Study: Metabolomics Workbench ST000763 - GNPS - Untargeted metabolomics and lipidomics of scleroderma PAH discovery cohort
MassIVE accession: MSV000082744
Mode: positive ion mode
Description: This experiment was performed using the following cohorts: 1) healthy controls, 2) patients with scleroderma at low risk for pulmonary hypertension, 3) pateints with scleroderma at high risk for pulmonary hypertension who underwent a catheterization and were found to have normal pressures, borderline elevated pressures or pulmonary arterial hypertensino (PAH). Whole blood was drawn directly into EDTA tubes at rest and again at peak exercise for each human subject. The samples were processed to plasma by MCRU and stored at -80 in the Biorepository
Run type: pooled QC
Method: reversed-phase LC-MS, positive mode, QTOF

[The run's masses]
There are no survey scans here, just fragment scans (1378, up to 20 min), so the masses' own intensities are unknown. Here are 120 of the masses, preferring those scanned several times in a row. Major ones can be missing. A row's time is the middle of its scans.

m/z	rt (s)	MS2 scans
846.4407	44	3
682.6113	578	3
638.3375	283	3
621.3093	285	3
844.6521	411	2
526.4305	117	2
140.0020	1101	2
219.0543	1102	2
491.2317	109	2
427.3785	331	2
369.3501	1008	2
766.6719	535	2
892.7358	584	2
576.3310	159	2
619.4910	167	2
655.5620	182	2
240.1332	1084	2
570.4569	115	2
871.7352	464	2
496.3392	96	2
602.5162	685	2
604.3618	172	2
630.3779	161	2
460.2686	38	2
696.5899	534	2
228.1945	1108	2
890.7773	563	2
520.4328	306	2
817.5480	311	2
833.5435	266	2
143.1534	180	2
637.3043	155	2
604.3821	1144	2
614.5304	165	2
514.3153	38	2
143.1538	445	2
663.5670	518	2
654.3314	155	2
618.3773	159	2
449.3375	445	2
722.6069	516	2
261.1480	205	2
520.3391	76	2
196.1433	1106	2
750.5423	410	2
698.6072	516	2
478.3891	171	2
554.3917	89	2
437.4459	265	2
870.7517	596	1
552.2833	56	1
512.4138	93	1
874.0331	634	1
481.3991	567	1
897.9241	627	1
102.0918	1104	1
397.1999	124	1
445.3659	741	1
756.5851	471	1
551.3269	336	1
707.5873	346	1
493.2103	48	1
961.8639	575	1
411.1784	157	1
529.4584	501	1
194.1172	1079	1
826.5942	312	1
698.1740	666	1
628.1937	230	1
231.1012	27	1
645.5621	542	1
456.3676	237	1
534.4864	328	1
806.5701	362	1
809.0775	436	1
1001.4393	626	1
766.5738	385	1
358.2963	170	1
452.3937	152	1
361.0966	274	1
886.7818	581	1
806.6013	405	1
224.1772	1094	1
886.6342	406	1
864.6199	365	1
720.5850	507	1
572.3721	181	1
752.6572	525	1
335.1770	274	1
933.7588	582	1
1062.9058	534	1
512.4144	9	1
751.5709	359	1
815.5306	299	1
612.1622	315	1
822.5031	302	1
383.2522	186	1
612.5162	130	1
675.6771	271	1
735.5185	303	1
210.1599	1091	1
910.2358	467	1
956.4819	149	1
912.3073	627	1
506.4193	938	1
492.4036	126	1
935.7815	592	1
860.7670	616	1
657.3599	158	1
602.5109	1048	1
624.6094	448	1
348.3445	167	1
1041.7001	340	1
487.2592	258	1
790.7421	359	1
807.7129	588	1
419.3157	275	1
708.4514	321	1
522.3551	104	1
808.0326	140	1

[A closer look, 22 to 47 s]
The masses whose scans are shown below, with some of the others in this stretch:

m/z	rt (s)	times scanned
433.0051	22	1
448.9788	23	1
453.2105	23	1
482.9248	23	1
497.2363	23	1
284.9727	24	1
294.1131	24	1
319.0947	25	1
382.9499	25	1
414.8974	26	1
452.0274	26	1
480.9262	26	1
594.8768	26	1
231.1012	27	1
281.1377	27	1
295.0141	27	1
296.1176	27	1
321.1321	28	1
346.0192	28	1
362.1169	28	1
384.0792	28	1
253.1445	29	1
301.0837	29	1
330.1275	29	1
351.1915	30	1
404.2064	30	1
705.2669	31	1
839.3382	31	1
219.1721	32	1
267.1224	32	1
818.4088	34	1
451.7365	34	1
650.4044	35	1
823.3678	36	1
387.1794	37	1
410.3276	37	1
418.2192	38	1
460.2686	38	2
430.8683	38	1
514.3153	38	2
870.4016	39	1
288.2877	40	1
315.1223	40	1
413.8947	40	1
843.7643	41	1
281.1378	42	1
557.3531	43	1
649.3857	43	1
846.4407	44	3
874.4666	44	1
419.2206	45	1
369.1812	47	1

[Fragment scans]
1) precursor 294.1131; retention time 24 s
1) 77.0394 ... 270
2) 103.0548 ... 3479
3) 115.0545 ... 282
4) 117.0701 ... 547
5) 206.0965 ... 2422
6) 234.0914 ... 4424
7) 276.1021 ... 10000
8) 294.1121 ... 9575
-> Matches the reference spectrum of oxaprozin. Formula C18H15NO3, ion [M+H]+, structure O=C(O)CCc1nc(-c2ccccc2)c(-c2ccccc2)o1.
Peak formulas, by exact mass:
m/z 294.1121 C18H16NO3+ precursor
m/z 276.1021 C18H14NO2+ loss of H2O
m/z 234.0914 C16H12NO+ loss of C2H4O2
m/z 206.0965 C15H12N+ loss of C3H4O3
m/z 117.0701 C9H9+
m/z 103.0548 C8H7+

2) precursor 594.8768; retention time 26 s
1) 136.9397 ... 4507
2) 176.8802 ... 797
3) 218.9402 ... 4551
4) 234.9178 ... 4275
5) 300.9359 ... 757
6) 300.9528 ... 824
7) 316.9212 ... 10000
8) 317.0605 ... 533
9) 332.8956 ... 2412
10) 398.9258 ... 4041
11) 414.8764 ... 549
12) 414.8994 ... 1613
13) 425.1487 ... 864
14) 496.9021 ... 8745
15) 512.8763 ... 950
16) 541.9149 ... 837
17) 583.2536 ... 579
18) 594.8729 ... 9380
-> Likely inorganic or metal-containing ion.

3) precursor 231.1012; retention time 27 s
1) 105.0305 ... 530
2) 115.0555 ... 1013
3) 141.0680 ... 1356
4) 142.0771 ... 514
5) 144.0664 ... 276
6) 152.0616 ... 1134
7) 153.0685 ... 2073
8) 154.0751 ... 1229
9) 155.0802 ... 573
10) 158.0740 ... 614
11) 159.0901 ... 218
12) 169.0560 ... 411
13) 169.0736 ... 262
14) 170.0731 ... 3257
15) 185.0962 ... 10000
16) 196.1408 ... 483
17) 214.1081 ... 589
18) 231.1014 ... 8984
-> C14H15O3+; most likely C14H14O3 as [M+H]+. No structure assigned. A better scan would help confirm this.
Peak formulas, by exact mass:
m/z 231.1014 C14H15O3+ precursor
m/z 185.0962 C13H13O+ loss of CH2O2
m/z 170.0731 C12H10O+•
m/z 152.0616 C12H8+•

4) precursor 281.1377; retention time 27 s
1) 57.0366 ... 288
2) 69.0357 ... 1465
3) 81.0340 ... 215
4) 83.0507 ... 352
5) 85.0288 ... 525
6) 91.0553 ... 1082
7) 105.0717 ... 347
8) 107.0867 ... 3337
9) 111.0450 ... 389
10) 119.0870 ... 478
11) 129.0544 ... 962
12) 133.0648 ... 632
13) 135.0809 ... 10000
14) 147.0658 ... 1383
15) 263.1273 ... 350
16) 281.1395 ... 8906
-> Tentative composition C15H21O5+. This ion alone may not settle the call.
Peak formulas, by exact mass:
m/z 281.1395 C15H21O5+ precursor
m/z 147.0658 C6H11O4+
m/z 135.0809 C9H11O+
m/z 133.0648 C9H9O+
m/z 129.0544 C6H9O3+
m/z 85.0288 C4H5O2+

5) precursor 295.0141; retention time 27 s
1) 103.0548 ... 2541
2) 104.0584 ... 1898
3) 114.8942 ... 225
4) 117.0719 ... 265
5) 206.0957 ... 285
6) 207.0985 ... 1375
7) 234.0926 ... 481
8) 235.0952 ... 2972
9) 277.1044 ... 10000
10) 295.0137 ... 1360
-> Likely inorganic or metal-containing ion. A better scan would help confirm this.

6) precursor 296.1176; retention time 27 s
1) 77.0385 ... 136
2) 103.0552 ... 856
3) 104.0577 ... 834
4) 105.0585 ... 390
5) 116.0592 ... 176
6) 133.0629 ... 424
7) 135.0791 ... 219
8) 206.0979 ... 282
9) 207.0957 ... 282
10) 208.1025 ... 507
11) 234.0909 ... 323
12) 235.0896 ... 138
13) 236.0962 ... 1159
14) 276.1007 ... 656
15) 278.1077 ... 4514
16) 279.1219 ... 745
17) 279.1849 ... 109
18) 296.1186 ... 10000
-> Mass differences fit H2O to 278.1077, C2H4O2 to 236.0962.

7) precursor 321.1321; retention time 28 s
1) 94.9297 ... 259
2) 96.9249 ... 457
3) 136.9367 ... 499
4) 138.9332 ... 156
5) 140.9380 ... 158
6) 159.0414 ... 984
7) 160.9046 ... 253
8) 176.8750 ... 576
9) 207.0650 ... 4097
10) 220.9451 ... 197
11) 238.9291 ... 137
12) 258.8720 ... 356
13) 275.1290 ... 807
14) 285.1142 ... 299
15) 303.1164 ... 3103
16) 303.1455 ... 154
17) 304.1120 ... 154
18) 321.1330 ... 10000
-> Ion formula C17H21O6+; adduct and structure open. A better scan would help confirm this.

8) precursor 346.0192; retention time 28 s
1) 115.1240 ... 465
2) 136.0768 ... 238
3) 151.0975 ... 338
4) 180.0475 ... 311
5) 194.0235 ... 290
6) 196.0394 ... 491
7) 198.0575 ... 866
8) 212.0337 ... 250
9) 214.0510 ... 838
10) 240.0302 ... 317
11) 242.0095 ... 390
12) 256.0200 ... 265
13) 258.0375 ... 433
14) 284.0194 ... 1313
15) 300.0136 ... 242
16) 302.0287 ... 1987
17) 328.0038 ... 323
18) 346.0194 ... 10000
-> Likely metal adduct ion.

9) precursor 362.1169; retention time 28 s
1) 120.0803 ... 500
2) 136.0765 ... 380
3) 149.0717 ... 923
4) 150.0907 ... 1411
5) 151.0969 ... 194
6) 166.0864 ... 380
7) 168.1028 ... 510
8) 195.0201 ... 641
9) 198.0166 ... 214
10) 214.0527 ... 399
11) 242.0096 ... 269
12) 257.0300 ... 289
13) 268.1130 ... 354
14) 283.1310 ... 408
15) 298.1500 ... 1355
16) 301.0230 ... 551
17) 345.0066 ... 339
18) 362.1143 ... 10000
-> Omeprazole sulfone, COc1ccc2nc(S(=O)(=O)Cc3ncc(C)c(OC)c3C)[nH]c2c1; C17H19N3O4S, [M+H]+. No standard was run. Likely class: Benzimidazoles.
Peak formulas, by exact mass:
m/z 362.1143 C17H20N3O4S+ precursor
m/z 283.1310 C16H17N3O2+•
m/z 214.0527 C9H12NO3S+
m/z 168.1028 C9H14NO2+
m/z 166.0864 C9H12NO2+
m/z 150.0907 C9H12NO+
m/z 149.0717 C8H9N2O+
m/z 136.0765 C8H10NO+
m/z 120.0803 C8H10N+
Chance of each structure for C17H19N3O4S [M+H]+:
Omeprazole sulfone, COc1ccc2nc(S(=O)(=O)Cc3ncc(C)c(OC)c3C)[nH]c2c1 0.91
something else 0.09

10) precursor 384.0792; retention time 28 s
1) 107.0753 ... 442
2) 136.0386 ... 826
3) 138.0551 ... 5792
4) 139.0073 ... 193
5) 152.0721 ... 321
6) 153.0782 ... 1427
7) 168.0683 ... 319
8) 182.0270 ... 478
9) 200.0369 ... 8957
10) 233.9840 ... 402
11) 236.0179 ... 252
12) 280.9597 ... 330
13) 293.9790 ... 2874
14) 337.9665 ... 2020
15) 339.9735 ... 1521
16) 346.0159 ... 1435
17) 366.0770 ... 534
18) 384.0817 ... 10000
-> Level 3: C16H15F2N3O4S | [M+H]+ | Pantoprazole or isomer | COc1ccnc(CS(=O)c2nc3ccc(OC(F)F)cc3[nH]2)c1OC.
Peak formulas, by exact mass:
m/z 384.0817 C16H16F2N3O4S+ precursor
m/z 153.0782 C8H11NO2+•
m/z 152.0721 C5H11FNO3+
m/z 138.0551 C7H8NO2+
m/z 136.0386 C7H6NO2+

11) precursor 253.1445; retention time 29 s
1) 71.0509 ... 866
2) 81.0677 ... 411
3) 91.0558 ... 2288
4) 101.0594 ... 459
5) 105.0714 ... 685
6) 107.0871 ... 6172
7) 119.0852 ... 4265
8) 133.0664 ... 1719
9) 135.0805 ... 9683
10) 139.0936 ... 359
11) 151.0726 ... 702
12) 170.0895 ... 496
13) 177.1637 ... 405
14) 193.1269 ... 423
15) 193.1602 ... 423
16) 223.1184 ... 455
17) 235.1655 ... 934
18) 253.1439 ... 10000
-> Tentative composition C14H21O4+. The call may need more than this one scan.
Peak formulas, by exact mass:
m/z 253.1439 C14H21O4+ precursor
m/z 135.0805 C9H11O+
m/z 119.0852 C9H11+
m/z 101.0594 C5H9O2+

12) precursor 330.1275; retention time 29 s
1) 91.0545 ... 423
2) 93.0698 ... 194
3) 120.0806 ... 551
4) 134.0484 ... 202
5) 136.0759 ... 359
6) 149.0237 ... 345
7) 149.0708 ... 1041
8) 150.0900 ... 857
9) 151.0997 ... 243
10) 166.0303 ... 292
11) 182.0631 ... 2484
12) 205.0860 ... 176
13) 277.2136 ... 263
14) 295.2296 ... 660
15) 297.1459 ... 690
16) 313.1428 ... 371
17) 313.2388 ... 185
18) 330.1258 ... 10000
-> Ufiprazole, COc1ccc2nc(SCc3ncc(C)c(OC)c3C)[nH]c2c1; C17H19N3O2S, [M+H]+. No standard was run. Likely class: Benzimidazoles.
Peak formulas, by exact mass:
m/z 330.1258 C17H20N3O2S+ precursor
m/z 297.1459 C17H19N3O2+•
m/z 182.0631 C9H12NOS+
m/z 149.0708 C8H9N2O+
m/z 136.0759 C8H10NO+
m/z 120.0806 C8H10N+
m/z 93.0698 C7H9+
m/z 91.0545 C7H7+
Chance of each structure for C17H19N3O2S [M+H]+:
Ufiprazole, COc1ccc2nc(SCc3ncc(C)c(OC)c3C)[nH]c2c1 0.92
something else 0.08

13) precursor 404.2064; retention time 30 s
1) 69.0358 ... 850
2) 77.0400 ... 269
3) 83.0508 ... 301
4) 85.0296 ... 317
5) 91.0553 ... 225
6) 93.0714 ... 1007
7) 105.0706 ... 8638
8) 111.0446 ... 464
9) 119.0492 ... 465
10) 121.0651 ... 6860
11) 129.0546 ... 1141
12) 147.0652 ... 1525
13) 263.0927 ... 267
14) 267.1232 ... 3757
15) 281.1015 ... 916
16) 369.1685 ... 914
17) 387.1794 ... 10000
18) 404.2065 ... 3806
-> C22H30NO6+; most likely C22H26O6 as [M+NH4]+. No structure assigned.
Peak formulas, by exact mass:
m/z 404.2065 C22H30NO6+ precursor
m/z 387.1794 C22H27O6+ loss of NH3
m/z 369.1685 C22H25O5+ loss of H2O + NH3
m/z 281.1015 C14H17O6+
m/z 267.1232 C14H19O5+
m/z 147.0652 C6H11O4+
m/z 129.0546 C6H9O3+
m/z 121.0651 C8H9O+
m/z 119.0492 C8H7O+
m/z 111.0446 C6H7O2+
m/z 105.0706 C8H9+
Chance of each structure for C22H26O6 [M+NH4]+:
Cc1ccc(C2OC3COC(c4ccc(C)cc4)OC3C(C(O)CO)O2)cc1 0.47
Cc1cccc(C2OC3COC(c4cccc(C)c4)OC3C(C(O)CO)O2)c1 0.06
Cc1ccccc1C1OC2COC(c3ccccc3C)OC2C(C(O)CO)O1 0.05
Cc1ccc(C2OCC(C3OC(c4ccc(C)cc4)OC3C(O)CO)O2)cc1 0.04
something else 0.38

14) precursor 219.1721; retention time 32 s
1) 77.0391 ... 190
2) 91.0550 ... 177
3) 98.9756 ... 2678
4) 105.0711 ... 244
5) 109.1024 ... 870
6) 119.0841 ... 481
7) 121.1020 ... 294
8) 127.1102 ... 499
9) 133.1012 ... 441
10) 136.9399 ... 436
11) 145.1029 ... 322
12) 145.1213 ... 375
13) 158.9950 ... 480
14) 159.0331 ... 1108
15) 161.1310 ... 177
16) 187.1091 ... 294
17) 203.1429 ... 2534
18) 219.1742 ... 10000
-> Unassigned.

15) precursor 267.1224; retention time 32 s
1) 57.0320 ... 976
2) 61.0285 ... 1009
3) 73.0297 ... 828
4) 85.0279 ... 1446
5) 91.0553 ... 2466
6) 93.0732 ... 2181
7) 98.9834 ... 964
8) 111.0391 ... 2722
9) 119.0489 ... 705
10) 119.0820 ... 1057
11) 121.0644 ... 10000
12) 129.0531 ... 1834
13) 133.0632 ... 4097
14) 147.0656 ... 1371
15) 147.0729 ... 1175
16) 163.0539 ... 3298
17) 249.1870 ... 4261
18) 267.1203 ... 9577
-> Mass differences fit C6H10O4 to 121.0644. Fragments with one fitting formula: 85.0279 C4H5O2+, 61.0285 C2H5O2+.

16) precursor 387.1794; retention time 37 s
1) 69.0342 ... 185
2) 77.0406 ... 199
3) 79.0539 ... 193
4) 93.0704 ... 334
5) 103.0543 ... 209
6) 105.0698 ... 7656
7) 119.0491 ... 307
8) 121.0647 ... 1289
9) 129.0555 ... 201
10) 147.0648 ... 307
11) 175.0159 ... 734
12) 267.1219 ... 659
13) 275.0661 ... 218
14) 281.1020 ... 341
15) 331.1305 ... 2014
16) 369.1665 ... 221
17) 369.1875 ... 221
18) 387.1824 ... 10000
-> Tentatively Cc1ccc(C2OC3COC(c4ccc(C)cc4)OC3C(C(O)CO)O2)cc1 (C22H26O6, [M+H]+).
Peak formulas, by exact mass:
m/z 387.1824 C22H27O6+ precursor
m/z 281.1020 C14H17O6+
m/z 267.1219 C14H19O5+
m/z 147.0648 C6H11O4+
m/z 121.0647 C8H9O+
m/z 119.0491 C8H7O+
m/z 105.0698 C8H9+
m/z 93.0704 C7H9+
Chance of each structure for C22H26O6 [M+H]+:
Cc1ccc(C2OC3COC(c4ccc(C)cc4)OC3C(C(O)CO)O2)cc1 0.51
Cc1ccc(C2OCC(C(O)C(O)C3COC(c4ccc(C)cc4)O3)O2)cc1 0.05
something else 0.44

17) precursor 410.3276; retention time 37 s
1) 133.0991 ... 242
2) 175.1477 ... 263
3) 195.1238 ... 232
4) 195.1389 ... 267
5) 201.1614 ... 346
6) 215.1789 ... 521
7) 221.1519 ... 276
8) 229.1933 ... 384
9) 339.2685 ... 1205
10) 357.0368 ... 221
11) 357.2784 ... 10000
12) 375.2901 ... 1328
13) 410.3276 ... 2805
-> ChenoDeoxyCholic acid, CC(CCC(=O)O)C1CCC2C3C(O)CC4CC(O)CCC4(C)C3CCC12C or a close isomer (C24H40O4, [M+NH4]+).
Peak formulas, by exact mass:
m/z 410.3276 C24H44NO4+ precursor
m/z 375.2901 C24H39O3+ loss of H2O + NH3
m/z 357.2784 C24H37O2+ loss of 2 H2O + NH3
m/z 339.2685 C24H35O+
m/z 215.1789 C16H23+

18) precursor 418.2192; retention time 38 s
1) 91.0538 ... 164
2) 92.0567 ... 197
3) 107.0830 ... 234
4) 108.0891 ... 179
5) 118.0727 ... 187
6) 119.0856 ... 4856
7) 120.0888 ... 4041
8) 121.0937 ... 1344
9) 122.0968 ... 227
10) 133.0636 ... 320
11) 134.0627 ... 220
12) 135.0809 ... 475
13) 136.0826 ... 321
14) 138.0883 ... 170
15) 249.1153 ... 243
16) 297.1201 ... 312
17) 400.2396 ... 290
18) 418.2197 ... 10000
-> Fragments with one fitting formula: 135.0809 C9H11O+, 119.0856 C9H11+.

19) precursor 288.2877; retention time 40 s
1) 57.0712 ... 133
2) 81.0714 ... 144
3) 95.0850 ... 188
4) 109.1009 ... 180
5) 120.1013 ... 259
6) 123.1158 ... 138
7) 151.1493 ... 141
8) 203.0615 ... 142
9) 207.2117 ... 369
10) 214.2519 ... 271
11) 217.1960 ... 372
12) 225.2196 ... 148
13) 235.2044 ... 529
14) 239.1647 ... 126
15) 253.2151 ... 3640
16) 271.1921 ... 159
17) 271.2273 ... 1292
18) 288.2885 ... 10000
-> Tentative composition C17H38NO2+.

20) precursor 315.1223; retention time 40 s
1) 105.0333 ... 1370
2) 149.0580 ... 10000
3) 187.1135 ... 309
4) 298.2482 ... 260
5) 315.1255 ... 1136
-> Ion formula C18H19O5+; adduct and structure open. A better scan would help confirm this. Much of the strong signal is not assigned to this ion.

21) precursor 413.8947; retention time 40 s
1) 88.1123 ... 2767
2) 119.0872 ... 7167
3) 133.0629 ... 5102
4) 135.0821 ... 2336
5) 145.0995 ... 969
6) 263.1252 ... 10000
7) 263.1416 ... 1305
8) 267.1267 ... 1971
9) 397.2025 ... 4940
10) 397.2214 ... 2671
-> Likely inorganic or metal-containing ion. A better scan would help confirm this.

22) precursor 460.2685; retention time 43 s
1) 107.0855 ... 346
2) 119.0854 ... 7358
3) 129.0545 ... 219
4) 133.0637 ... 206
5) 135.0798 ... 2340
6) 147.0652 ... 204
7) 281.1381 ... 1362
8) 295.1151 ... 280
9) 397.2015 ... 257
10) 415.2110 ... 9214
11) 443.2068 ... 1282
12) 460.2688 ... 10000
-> Tentative composition C26H38NO6+.
Peak formulas, by exact mass:
m/z 460.2688 C26H38NO6+ precursor
m/z 415.2110 C24H31O6+ loss of C2H7N
m/z 281.1381 C15H21O5+
m/z 135.0798 C9H11O+
m/z 119.0854 C9H11+

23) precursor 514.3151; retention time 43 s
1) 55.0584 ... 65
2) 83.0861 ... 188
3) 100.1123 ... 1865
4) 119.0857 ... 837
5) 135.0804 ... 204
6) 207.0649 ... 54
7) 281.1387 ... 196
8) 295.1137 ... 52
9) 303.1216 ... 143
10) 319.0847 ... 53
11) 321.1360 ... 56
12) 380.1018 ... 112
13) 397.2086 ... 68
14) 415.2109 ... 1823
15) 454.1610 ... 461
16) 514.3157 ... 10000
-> Ranked ion formulas (unconfirmed): C30H44NO6+ 0.69. Assuming C30H44NO6+: fragment formulas: 415.2109 C24H31O6+, 303.1216 C17H19O5+, 281.1387 C15H21O5+, 135.0804 C9H11O+, 119.0857 C9H11+, 100.1123 C6H14N+, 83.0861 C6H11+.

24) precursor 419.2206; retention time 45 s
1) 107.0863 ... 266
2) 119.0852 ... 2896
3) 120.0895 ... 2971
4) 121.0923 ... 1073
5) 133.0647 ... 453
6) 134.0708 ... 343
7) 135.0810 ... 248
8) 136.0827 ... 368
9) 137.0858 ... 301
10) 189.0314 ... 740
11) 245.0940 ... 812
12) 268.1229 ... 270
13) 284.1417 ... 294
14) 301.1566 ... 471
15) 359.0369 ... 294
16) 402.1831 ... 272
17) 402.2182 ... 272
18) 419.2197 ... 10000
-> Fragments with one fitting formula: 135.0810 C9H11O+, 134.0708 C7H8N3+, 119.0852 C9H11+, 107.0863 C8H11+.

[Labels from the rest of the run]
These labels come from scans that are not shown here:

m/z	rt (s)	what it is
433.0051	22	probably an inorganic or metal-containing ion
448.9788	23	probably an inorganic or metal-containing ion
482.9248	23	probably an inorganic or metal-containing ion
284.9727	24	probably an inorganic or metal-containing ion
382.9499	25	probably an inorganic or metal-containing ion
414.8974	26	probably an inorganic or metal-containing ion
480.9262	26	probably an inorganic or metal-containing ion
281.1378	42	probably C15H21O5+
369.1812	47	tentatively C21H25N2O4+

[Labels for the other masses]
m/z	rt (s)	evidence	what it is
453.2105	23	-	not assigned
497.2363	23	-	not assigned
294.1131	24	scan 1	putatively oxaprozin, C18H15NO3 [M+H]+
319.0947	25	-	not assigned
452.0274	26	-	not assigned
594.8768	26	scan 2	probably an inorganic or metal-containing ion
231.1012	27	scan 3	probably C14H14O3 [M+H]+
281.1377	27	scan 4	tentatively C15H21O5+
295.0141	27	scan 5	probably an inorganic or metal-containing ion
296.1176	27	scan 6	not assigned
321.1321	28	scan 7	probably C17H21O6+
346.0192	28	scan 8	probably a metal adduct ion
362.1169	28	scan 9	Omeprazole sulfone, C17H19N3O4S [M+H]+
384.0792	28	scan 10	tentatively Pantoprazole or an isomer, C16H15F2N3O4S [M+H]+
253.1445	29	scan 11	tentatively C14H21O4+
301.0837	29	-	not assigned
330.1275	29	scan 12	Ufiprazole, C17H19N3O2S [M+H]+
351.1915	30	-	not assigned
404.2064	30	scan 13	probably C22H26O6 [M+NH4]+
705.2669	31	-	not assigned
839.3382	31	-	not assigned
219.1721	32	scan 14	not assigned
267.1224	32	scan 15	not assigned
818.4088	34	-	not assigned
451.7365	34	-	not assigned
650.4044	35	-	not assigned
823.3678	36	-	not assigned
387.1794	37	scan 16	tentatively Cc1ccc(C2OC3COC(c4ccc(C)cc4)OC3C(C(O)CO)O2)cc1, C22H26O6 [M+H]+
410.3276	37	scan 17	ChenoDeoxyCholic acid or an isomer, C24H40O4 [M+NH4]+
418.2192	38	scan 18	not assigned
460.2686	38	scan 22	tentatively C26H38NO6+
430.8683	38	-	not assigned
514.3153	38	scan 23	not assigned
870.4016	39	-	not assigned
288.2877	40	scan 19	tentatively C17H38NO2+
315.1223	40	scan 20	probably C18H19O5+ (the spectrum may be mixed)
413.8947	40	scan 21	probably an inorganic or metal-containing ion
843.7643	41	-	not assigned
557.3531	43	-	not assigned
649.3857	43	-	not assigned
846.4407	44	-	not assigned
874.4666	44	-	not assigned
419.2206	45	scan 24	not assigned